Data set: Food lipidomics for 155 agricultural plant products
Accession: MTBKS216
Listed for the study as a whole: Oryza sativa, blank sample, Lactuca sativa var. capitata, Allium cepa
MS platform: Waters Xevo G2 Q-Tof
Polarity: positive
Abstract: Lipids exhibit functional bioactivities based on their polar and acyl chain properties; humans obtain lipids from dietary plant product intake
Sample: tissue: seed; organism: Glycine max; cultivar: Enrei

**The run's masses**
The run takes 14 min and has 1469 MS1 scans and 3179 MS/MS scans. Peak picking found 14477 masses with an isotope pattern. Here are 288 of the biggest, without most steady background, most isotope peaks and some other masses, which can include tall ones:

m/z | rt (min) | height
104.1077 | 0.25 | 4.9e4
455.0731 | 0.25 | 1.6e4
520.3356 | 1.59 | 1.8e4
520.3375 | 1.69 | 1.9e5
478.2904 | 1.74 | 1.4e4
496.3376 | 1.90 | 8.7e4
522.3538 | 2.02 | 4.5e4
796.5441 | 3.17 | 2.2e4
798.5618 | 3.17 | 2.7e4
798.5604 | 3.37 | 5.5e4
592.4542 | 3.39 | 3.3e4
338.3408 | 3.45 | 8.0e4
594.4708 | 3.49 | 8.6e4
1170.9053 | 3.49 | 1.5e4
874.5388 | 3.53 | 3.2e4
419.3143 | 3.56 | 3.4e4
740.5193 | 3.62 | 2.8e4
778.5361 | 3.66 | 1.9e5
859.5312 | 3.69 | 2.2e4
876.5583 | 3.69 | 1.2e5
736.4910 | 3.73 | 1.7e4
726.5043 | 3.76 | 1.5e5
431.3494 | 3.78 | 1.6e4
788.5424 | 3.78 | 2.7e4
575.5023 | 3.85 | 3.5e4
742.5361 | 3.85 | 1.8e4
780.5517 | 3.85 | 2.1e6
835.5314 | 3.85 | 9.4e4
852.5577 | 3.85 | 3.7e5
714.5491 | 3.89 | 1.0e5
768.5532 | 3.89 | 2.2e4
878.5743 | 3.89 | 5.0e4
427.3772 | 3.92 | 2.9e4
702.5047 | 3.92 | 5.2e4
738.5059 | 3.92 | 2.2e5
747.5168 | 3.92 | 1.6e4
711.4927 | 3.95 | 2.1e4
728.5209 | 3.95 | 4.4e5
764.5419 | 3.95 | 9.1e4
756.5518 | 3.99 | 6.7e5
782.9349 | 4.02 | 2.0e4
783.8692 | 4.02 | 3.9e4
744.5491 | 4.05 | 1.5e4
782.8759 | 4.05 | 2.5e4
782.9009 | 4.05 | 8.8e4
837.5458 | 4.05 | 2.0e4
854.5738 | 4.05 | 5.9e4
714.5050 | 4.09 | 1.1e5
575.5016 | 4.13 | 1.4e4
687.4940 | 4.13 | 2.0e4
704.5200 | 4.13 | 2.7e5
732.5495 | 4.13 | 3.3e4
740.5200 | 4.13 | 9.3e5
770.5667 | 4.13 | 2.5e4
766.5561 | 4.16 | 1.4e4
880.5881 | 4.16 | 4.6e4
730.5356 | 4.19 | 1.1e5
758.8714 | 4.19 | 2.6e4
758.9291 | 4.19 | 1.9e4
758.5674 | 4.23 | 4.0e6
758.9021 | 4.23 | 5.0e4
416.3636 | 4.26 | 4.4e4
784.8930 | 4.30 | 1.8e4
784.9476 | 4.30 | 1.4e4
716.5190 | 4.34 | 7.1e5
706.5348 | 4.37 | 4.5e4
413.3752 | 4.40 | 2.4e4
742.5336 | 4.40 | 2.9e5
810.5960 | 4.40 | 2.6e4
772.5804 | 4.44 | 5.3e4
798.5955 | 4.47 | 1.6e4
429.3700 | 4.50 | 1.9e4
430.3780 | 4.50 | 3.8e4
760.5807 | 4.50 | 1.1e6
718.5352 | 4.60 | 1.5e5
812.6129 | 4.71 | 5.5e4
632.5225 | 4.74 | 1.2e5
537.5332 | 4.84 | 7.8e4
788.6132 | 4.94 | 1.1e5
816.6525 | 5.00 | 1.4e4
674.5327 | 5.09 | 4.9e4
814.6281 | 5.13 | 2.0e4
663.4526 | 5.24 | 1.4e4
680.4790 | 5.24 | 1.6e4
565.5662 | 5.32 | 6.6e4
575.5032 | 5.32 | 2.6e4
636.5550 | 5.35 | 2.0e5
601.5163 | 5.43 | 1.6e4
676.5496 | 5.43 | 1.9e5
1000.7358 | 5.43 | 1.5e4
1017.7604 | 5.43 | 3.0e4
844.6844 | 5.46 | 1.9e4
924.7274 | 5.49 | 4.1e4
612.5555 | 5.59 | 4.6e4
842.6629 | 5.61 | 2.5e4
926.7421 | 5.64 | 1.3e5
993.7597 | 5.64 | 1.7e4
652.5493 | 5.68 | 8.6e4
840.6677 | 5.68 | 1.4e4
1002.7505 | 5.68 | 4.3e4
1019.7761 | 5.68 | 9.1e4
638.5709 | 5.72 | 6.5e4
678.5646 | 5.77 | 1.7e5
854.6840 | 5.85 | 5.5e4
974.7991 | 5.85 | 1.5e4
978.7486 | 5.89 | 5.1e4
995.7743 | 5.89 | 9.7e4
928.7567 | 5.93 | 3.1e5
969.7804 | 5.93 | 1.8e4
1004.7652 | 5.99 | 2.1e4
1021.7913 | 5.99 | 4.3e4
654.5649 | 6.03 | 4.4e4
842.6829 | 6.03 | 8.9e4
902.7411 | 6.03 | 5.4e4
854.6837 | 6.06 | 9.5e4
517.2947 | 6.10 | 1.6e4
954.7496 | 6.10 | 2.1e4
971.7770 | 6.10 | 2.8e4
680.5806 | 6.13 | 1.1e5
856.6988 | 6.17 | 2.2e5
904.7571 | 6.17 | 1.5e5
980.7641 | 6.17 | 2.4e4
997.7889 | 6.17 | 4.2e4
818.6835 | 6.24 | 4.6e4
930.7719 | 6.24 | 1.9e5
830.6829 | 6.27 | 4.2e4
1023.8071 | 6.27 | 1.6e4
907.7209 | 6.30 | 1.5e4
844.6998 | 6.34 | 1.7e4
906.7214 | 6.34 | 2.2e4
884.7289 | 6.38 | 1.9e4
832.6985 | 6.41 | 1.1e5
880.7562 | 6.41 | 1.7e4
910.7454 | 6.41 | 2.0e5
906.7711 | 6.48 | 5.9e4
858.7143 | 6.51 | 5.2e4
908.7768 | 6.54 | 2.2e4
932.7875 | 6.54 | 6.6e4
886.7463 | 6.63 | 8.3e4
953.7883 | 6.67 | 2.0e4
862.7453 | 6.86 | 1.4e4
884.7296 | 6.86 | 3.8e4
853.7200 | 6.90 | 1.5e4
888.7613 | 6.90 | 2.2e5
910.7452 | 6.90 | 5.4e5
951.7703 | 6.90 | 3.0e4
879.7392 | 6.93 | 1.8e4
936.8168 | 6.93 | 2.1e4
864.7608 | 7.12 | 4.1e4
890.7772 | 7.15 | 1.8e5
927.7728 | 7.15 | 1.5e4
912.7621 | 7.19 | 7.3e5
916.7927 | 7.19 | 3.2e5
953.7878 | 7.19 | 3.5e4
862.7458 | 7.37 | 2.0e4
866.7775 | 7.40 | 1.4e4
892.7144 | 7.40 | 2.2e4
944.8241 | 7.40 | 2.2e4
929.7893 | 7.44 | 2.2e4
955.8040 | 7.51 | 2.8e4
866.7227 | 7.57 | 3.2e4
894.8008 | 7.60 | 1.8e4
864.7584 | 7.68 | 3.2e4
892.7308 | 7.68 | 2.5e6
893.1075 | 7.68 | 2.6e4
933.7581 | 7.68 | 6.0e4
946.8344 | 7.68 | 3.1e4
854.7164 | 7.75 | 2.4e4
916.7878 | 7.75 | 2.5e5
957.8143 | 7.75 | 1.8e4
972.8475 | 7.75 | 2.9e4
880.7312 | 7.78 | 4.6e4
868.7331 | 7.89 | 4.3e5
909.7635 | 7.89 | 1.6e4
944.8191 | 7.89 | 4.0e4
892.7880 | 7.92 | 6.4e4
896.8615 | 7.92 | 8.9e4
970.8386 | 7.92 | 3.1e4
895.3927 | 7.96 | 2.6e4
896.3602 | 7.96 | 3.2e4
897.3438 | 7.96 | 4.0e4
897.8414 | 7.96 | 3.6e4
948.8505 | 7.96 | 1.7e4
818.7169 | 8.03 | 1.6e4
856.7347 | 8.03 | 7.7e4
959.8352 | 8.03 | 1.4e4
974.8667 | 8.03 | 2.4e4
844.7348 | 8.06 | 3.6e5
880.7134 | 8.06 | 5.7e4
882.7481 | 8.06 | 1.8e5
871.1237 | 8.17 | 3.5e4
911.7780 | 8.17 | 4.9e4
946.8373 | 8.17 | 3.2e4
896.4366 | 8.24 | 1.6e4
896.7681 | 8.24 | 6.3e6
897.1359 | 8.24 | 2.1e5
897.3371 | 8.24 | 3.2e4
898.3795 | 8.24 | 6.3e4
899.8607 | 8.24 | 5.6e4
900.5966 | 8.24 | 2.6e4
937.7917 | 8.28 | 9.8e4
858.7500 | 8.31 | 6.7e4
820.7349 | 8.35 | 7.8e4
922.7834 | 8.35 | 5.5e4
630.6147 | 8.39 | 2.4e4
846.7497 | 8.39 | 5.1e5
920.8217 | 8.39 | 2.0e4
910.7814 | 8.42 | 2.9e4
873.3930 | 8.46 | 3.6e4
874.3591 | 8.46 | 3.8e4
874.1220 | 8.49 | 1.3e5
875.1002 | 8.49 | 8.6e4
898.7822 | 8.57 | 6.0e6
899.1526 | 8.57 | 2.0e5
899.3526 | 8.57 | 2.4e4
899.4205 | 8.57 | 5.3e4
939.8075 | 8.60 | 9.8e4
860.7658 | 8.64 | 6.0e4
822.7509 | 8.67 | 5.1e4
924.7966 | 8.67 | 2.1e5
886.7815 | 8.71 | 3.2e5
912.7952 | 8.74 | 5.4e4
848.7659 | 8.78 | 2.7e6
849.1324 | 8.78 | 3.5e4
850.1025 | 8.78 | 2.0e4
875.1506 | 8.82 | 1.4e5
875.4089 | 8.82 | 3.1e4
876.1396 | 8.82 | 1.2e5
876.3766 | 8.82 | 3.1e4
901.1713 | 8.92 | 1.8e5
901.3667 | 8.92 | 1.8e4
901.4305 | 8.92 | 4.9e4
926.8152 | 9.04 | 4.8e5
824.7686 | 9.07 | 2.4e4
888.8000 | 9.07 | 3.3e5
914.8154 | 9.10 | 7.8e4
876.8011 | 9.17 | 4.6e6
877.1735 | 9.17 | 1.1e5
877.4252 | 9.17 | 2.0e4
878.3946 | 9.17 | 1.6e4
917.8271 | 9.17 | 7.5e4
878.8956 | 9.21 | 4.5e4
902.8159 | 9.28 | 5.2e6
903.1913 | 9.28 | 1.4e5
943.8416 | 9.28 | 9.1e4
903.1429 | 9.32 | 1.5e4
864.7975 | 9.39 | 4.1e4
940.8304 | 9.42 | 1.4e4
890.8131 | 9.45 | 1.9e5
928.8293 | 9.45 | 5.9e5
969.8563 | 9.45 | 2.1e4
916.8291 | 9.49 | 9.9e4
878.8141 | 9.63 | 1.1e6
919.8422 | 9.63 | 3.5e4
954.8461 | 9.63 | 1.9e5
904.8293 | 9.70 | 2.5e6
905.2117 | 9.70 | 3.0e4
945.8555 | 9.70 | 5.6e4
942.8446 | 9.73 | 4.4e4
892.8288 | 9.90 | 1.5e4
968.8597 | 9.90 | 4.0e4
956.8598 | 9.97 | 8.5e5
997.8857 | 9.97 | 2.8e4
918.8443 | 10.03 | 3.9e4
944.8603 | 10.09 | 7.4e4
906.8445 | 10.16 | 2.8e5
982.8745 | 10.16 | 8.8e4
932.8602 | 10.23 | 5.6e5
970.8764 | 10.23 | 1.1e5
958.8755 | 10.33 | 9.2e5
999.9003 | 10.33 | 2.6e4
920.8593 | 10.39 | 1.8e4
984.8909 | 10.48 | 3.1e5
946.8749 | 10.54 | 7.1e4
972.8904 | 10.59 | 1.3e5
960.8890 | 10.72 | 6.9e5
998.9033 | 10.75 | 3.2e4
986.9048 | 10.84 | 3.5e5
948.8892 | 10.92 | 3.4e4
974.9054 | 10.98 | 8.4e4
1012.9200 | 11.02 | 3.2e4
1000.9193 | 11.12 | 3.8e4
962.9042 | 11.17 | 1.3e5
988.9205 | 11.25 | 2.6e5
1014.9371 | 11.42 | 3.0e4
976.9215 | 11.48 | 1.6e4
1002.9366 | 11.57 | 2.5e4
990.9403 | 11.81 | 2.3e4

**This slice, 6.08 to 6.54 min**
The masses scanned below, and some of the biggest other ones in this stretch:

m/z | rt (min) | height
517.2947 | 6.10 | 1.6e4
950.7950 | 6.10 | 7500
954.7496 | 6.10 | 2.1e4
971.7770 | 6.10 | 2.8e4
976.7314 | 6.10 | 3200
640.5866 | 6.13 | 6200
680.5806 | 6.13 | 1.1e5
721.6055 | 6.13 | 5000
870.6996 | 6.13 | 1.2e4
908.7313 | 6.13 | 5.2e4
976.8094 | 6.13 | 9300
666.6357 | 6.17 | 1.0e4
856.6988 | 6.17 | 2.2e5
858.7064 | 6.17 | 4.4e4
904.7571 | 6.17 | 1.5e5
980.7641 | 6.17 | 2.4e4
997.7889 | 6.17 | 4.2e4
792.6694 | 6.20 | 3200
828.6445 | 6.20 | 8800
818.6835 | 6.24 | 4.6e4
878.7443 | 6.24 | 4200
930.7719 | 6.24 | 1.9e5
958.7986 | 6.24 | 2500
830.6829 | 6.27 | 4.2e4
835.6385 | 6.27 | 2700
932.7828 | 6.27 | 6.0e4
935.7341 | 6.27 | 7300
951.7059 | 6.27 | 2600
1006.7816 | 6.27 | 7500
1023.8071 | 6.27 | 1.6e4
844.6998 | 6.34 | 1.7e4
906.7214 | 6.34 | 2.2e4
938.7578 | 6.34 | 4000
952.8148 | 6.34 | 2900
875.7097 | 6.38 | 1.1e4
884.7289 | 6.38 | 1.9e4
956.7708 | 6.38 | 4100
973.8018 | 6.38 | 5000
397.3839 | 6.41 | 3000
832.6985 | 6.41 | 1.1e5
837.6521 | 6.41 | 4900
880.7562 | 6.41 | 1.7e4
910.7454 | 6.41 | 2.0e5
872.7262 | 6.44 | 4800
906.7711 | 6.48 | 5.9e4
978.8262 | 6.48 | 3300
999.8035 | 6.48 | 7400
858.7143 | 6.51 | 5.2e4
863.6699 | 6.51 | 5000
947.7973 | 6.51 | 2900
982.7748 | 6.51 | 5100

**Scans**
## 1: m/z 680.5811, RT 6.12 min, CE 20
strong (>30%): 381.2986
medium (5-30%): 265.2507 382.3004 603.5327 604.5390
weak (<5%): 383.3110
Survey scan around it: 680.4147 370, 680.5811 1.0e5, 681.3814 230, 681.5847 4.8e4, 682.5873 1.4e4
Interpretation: Likely formula C41H74O6 ([M+NH4]+, ion C41H78NO6+). Estimated probability 0.99. Class: Glycerolipids.

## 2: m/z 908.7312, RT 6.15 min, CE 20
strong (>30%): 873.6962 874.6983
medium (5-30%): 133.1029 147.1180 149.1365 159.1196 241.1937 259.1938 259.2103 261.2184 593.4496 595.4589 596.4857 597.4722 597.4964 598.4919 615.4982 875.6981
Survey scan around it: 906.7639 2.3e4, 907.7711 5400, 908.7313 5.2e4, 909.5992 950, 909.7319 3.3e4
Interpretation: Fragment formulas: 873.6962 C57H93O6+, 615.4982 C39H67O5+, 597.4722 C35H65O7+, 596.4857 C35H66NO6+, 595.4589 C35H63O7+, 241.1937 C18H25+. Best ion formula, uncertain: C57H98NO7+.

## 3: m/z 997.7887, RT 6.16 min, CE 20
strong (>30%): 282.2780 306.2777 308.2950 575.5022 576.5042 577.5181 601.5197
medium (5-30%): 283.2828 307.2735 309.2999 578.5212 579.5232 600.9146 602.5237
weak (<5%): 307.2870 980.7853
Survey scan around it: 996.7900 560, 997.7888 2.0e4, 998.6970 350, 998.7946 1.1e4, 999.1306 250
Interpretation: Likely formula C57H104NO9P ([M+NH4]+, ion C57H108N2O9P+). What was isolated is the M+2 isotope of that ion. Estimated probability 0.75.

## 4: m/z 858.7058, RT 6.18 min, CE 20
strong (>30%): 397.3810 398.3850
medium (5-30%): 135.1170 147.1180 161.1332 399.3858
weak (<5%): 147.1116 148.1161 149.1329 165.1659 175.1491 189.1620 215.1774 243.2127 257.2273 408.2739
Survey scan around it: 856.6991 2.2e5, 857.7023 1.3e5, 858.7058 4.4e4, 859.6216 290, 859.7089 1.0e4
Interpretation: Tentatively CCCCCCC=CCC=CCCCCCCC(=O)OCC1OC(OC2CCC3(C)C(=CCC4C3CCC3(C)C(C(C)CCC(CC)C(C)C)CCC43)C2)C(O)C(O)C1O or a related isomer (C53H90O7, [M+NH4]+). Estimated probability 0.50. Class: Steroids and steroid derivatives. What was isolated is the M+2 isotope of that ion.

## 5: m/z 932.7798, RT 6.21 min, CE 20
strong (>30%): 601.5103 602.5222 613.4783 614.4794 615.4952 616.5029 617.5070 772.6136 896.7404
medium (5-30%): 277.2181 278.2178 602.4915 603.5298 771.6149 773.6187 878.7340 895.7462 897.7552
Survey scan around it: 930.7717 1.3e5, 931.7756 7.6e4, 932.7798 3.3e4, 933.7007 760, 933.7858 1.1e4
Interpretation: Best ion formula, uncertain: C57H104NO8+. Estimated probability 0.87. Class: Glycerolipids. What was isolated is the M+2 isotope of that ion.

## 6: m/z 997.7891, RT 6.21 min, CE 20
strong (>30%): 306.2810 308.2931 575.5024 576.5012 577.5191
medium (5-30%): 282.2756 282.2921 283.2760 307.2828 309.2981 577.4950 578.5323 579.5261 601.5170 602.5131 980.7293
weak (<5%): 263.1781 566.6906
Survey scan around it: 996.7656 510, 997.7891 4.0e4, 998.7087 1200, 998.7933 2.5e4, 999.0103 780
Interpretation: Tentatively CCCC=CCC=CCCCCCCCC(=O)OC(COC(=O)CCCCCCCCCCCCCCCCC)COP(=O)(O)OCCNC(=O)CCCCCCCCCC=CCCCCCC or a related isomer (C57H106NO9P, [M+NH4]+). This ion alone may not settle the call. Estimated probability 0.51.

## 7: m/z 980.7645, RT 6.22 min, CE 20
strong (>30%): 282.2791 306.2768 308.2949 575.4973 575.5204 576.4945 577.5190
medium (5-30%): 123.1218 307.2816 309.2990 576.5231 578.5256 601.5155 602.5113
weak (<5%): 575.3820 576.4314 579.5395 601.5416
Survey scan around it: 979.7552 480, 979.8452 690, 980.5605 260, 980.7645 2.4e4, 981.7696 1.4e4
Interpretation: Elutes with scan 6, and the two masses fit one molecule, C57H106NO9P, as [M+NH4]+ there and [M+H]+ here. So this ion is probably C57H107NO9P+.
Chance of each structure for C57H106NO9P [M+H]+: CCCCCC=CCC=CCCCCCCCC(=O)NCCOP(=O)(O)OCC(COC(=O)CCCCCCCCCCCCCCC)OC(=O)CCCCCCCC=CCCCCCCCC: 0.09; CCCC=CCC=CCCCCCCCC(=O)OC(COC(=O)CCCCCCCCCCCCCCCCC)COP(=O)(O)OCCNC(=O)CCCCCCCCCC=CCCCCCC: 0.06; none of these: 0.85

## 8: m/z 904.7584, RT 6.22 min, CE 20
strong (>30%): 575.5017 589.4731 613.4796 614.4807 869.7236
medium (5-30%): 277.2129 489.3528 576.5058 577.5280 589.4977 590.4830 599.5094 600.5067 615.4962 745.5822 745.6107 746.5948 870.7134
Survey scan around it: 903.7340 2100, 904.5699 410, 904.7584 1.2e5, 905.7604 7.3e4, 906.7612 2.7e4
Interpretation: Composition C55H102NO8+; not identified further. Estimated probability 0.99. Class: Glycerolipids.

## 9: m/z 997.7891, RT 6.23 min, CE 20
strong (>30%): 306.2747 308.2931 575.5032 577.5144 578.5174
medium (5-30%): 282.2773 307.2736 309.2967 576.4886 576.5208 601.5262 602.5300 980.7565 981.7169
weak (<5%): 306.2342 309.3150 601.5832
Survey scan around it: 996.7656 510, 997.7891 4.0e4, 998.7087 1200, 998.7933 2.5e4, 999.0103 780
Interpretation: Tentatively CCCC=CCC=CCCCCCCCC(=O)OC(COC(=O)CCCCCCCCCCCCCCCCC)COP(=O)(O)OCCNC(=O)CCCCCCCCCC=CCCCCCC or a related isomer (C57H106NO9P, [M+NH4]+). This ion alone may not settle the call. Estimated probability 0.51.

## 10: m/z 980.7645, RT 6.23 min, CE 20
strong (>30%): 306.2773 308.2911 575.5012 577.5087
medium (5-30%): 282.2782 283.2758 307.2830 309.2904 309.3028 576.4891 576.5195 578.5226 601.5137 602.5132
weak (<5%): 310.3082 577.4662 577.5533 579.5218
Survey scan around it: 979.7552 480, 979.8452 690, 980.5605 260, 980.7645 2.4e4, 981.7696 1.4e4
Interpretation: Elutes with scan 6, and together they fit one molecule, C57H106NO9P, as [M+NH4]+ there and [M+H]+ here. The ion is then C57H107NO9P+.
Chance of each structure for C57H106NO9P [M+H]+: CCCCCC=CCC=CCCCCCCCC(=O)NCCOP(=O)(O)OCC(COC(=O)CCCCCCCCCCCCCCC)OC(=O)CCCCCCCC=CCCCCCCCC: 0.09; CCCC=CCC=CCCCCCCCC(=O)OC(COC(=O)CCCCCCCCCCCCCCCCC)COP(=O)(O)OCCNC(=O)CCCCCCCCCC=CCCCCCC: 0.06; none of these: 0.85

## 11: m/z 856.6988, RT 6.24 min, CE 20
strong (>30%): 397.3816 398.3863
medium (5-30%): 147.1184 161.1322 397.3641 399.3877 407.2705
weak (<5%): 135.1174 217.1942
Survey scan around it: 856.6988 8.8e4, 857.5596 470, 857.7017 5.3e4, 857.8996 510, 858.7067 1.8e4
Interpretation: Peaks explained: 397.3816 C29H49+, 217.1942 C16H25+, 161.1322 C12H17+, 135.1174 C10H15+. Tentatively CCCCCC=CCC=CCCCCCCCC(=O)OCC1OC(OC2CCC3(C)C(=CCC4C3CCC3(C)C(C(C)CCC(CC)C(C)C)CCC43)C2)C(O)C(O)C1O or a related isomer (C53H90O7, [M+NH4]+). Estimated probability 0.61. Class: Steroids and steroid derivatives.

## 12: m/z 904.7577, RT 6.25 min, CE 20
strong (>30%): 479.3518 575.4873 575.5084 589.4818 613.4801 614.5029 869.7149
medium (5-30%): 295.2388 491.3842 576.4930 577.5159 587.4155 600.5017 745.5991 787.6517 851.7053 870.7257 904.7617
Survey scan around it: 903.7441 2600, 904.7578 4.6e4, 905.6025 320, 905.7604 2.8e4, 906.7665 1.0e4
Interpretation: Best ion formula, uncertain: C55H102NO8+. Estimated probability 0.59.

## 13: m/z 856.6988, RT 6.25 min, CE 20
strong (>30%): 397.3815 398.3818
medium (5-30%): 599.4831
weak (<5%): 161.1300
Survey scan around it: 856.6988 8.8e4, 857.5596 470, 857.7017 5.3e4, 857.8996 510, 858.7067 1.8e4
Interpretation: Likely formula C53H90O7 ([M+NH4]+, ion C53H94NO7+). Estimated probability 0.90. Class: Steroids and steroid derivatives. A better scan would help confirm this.
Chance of each structure for C53H90O7 [M+NH4]+: CCCCCC=CCC=CCCCCCCCC(=O)OCC1OC(OC2CCC3(C)C(=CCC4C3CCC3(C)C(C(C)CCC(CC)C(C)C)CCC43)C2)C(O)C(O)C1O: 0.28; CCCCCCC=CCC=CCCCCCCC(=O)OCC1OC(OC2CCC3(C)C(=CCC4C3CCC3(C)C(C(C)CCC(CC)C(C)C)CCC43)C2)C(O)C(O)C1O: 0.04; Isofucosterol 3-O-[6-O-(9-Octadecenoyl)-b-glucopyranoside], CC=C(CCC(C)C1CCC2C3CC=C4CC(OC5OC(COC(=O)CCCCCCCC=CCCCCCCCC)C(O)C(O)C5O)CCC4(C)C3CCC12C)C(C)C: 0.03; CCCCCCCCCC=CCCCCCCCC(=O)OCC1OC(OC2CCC3(C)C(=CCC4C3CCC3(C)C(C(C)C=CC(C)C(C)C)CCC43)C2)C(O)C(O)C1O: 0.03; none of these: 0.62

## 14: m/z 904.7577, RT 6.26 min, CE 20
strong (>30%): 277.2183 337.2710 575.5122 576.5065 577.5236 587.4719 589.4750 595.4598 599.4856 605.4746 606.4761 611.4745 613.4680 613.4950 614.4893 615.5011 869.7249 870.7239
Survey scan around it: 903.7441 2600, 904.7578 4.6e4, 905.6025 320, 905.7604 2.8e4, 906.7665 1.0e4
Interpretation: Composition C55H102NO8+; not identified further. Estimated probability 0.97. Class: Glycerolipids. A better scan would help confirm this.

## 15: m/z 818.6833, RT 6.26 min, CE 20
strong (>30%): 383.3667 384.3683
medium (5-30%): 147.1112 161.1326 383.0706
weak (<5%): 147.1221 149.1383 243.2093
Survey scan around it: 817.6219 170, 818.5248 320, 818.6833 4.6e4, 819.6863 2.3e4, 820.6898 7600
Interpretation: Tentatively CCCCCCCCCCCCCCCC(=O)OCC1OC(OC2CCC3(C)C(=CCC4C3CCC3(C)C(C(C)CCC(C)C(C)C)CCC43)C2)C(O)C(O)C1O or a related isomer (C50H88O7, [M+NH4]+). Estimated probability 0.53. Class: Steroids and steroid derivatives.

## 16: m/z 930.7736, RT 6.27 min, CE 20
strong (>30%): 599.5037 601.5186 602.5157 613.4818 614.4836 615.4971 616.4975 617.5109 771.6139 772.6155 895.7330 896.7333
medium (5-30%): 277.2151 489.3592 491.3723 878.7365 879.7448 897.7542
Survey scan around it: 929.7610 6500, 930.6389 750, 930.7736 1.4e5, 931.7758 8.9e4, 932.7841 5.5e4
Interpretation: Best ion formula, uncertain: C57H104NO8+. Estimated probability 0.88. Class: Glycerolipids.

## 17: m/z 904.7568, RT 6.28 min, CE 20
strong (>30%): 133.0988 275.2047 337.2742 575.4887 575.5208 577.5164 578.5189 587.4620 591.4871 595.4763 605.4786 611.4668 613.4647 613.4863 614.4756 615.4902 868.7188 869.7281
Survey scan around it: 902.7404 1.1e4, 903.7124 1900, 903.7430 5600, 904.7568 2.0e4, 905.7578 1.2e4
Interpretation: Composition C55H102NO8+; not identified further. A better scan would help confirm this.

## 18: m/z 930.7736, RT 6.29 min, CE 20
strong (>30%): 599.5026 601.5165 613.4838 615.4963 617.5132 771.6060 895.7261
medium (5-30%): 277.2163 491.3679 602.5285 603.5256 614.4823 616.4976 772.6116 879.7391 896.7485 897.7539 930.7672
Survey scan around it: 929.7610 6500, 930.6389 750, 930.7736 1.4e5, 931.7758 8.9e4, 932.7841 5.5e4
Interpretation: Peaks explained: 617.5132 C39H69O5+, 613.4838 C39H65O5+. Best ion formula, uncertain: C57H104NO8+. Estimated probability 0.88. Class: Glycerolipids.

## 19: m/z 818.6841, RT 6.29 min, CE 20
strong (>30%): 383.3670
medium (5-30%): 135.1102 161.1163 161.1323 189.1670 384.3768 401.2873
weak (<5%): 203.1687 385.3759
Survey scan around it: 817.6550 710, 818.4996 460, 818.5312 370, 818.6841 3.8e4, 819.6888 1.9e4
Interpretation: Assigned ions: 401.2873 C22H41O6+, 383.3670 C28H47+, 161.1323 C12H17+. [M+NH4]+ of C50H88O7. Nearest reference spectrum Glucopyranoside, (3beta,24R)-ergost-5-en-3-yl, 6-hexadecanoate, CCCCCCCCCCCCCCCC(=O)OCC1OC(OC2CCC3(C)C(=CCC4C3CCC3(C)C(C(C)CCC(C)C(C)C)CCC43)C2)C(O)C(O)C1O; the fit is partial, so an isomer is as likely. Branching and double-bond position are not determined by this spectrum. (Lipids and lipid-like molecules / Steroids and steroid derivatives)

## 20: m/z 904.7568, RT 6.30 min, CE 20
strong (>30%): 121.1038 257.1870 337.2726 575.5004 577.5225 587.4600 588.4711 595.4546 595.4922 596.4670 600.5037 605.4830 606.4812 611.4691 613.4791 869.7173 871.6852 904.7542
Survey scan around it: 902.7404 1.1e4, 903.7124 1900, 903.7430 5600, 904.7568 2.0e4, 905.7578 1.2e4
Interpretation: Composition C55H102NO8+; not identified further. A better scan would help confirm this.

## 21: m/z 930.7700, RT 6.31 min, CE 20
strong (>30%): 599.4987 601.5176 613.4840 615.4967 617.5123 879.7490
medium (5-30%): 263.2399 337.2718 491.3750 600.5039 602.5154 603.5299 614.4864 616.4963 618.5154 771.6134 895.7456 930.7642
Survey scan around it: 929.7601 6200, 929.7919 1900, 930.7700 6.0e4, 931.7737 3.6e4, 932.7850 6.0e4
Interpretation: Best ion formula, uncertain: C57H104NO8+.

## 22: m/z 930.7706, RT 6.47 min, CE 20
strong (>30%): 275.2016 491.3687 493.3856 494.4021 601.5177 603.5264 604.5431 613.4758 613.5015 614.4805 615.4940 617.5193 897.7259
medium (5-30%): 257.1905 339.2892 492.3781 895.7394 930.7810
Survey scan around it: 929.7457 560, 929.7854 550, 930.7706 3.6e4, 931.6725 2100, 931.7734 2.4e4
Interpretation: Composition C57H104NO8+; not identified further. Estimated probability 0.94. Class: Glycerolipids.

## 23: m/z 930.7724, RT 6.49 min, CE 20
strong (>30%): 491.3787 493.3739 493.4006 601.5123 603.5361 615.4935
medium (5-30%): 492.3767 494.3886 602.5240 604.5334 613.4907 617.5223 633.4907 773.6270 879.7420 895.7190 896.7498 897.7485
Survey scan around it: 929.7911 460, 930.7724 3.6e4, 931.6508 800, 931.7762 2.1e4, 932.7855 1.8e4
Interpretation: Fragments: 603.5361 C39H71O4+, 493.3739 C26H53O8+. Best ion formula, uncertain: C57H104NO8+. Estimated probability 0.66.

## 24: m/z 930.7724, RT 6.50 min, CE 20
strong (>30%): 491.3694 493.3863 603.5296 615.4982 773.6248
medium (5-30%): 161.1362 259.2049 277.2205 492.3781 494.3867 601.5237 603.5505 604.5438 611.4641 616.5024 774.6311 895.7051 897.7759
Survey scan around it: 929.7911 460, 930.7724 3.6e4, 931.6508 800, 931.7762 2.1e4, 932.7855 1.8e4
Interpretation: Best ion formula, uncertain: C57H104NO8+.

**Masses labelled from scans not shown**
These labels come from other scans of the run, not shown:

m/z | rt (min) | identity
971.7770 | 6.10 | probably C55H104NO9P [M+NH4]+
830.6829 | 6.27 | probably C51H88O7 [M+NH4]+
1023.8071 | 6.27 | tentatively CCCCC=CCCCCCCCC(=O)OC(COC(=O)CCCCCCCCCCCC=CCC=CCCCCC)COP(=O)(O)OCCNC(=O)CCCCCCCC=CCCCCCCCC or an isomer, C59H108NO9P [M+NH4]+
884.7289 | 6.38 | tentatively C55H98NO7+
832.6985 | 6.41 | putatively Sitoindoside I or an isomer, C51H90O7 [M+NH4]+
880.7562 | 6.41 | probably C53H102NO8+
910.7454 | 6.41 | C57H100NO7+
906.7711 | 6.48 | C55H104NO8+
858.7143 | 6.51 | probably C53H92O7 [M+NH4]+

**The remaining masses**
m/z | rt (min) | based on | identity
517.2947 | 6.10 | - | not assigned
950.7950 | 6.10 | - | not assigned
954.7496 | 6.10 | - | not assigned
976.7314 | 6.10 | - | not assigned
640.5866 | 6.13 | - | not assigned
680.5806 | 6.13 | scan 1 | probably C41H74O6 [M+NH4]+
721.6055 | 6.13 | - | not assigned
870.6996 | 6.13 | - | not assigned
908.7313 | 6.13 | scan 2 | tentatively C57H98NO7+
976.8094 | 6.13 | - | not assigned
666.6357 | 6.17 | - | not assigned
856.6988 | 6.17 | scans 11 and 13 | tentatively CCCCCC=CCC=CCCCCCCCC(=O)OCC1OC(OC2CCC3(C)C(=CCC4C3CCC3(C)C(C(C)CCC(CC)C(C)C)CCC43)C2)C(O)C(O)C1O or an isomer, C53H90O7 [M+NH4]+
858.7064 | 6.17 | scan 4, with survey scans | probably an isotope peak of 856.6988
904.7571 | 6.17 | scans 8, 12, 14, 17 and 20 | C55H102NO8+
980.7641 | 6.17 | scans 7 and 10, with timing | probably [M+H]+ of the molecule that gives 997.7889 (C57H106NO9P)
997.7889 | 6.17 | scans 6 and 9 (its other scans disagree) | tentatively CCCC=CCC=CCCCCCCCC(=O)OC(COC(=O)CCCCCCCCCCCCCCCCC)COP(=O)(O)OCCNC(=O)CCCCCCCCCC=CCCCCCC or an isomer, C57H106NO9P [M+NH4]+
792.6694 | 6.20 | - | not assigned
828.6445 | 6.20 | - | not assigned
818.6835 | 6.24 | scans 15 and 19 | tentatively CCCCCCCCCCCCCCCC(=O)OCC1OC(OC2CCC3(C)C(=CCC4C3CCC3(C)C(C(C)CCC(C)C(C)C)CCC43)C2)C(O)C(O)C1O or an isomer, C50H88O7 [M+NH4]+
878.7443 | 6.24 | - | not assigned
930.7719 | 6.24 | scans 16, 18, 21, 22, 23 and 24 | tentatively C57H104NO8+, which with 935.7341 and 951.7059 fits [M+NH4]+ of C57H100O8
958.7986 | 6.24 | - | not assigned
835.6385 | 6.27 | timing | probably [M+Na]+ of the molecule that gives 830.6829 (C51H88O7)
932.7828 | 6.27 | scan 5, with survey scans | probably an isotope peak of 930.7719
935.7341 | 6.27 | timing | probably [M+Na]+ of the molecule that gives 930.7719 (tentatively C57H100O8)
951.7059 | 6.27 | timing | probably [M+K]+ of the molecule that gives 930.7719 (tentatively C57H100O8)
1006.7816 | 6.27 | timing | probably [M+H]+ of the molecule that gives 1023.8071 (C59H108NO9P)
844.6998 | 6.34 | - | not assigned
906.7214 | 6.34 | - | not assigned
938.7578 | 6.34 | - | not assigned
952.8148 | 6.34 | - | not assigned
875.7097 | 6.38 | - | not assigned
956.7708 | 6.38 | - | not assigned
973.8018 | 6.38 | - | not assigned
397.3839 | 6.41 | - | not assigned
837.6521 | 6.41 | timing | probably [M+Na]+ of the molecule that gives 832.6985 (putatively Sitoindoside I or an isomer)
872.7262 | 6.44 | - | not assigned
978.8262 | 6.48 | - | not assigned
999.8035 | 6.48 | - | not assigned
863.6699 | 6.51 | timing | probably [M+Na]+ of the molecule that gives 858.7143 (C53H92O7)
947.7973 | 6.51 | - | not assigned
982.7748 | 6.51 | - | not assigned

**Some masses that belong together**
- At 6.17 min, 2 masses probably come from one molecule, tentatively CCCC=CCC=CCCCCCCCC(=O)OC(COC(=O)CCCCCCCCCCCCCCCCC)COP(=O)(O)OCCNC(=O)CCCCCCCCCC=CCCCCCC or an isomer (C57H106NO9P): 997.7889 [M+NH4]+ and 980.7641 [M+H]+.
- At 6.24 min, 3 masses probably come from one molecule, C57H100O8: 930.7719 [M+NH4]+, 935.7341 [M+Na]+ and 951.7059 [M+K]+.
- At 6.27 min, 2 masses probably come from one molecule, tentatively CCCCC=CCCCCCCCC(=O)OC(COC(=O)CCCCCCCCCCCC=CCC=CCCCCC)COP(=O)(O)OCCNC(=O)CCCCCCCC=CCCCCCCCC or an isomer (C59H108NO9P): 1023.8071 [M+NH4]+ and 1006.7816 [M+H]+.
- At 6.27 min, 2 masses probably come from one molecule, C51H88O7: 830.6829 [M+NH4]+ and 835.6385 [M+Na]+.
- At 6.41 min, 2 masses probably come from one molecule, putatively Sitoindoside I or an isomer (C51H90O7): 832.6985 [M+NH4]+ and 837.6521 [M+Na]+.
- At 6.51 min, 2 masses probably come from one molecule, C53H92O7: 858.7143 [M+NH4]+ and 863.6699 [M+Na]+.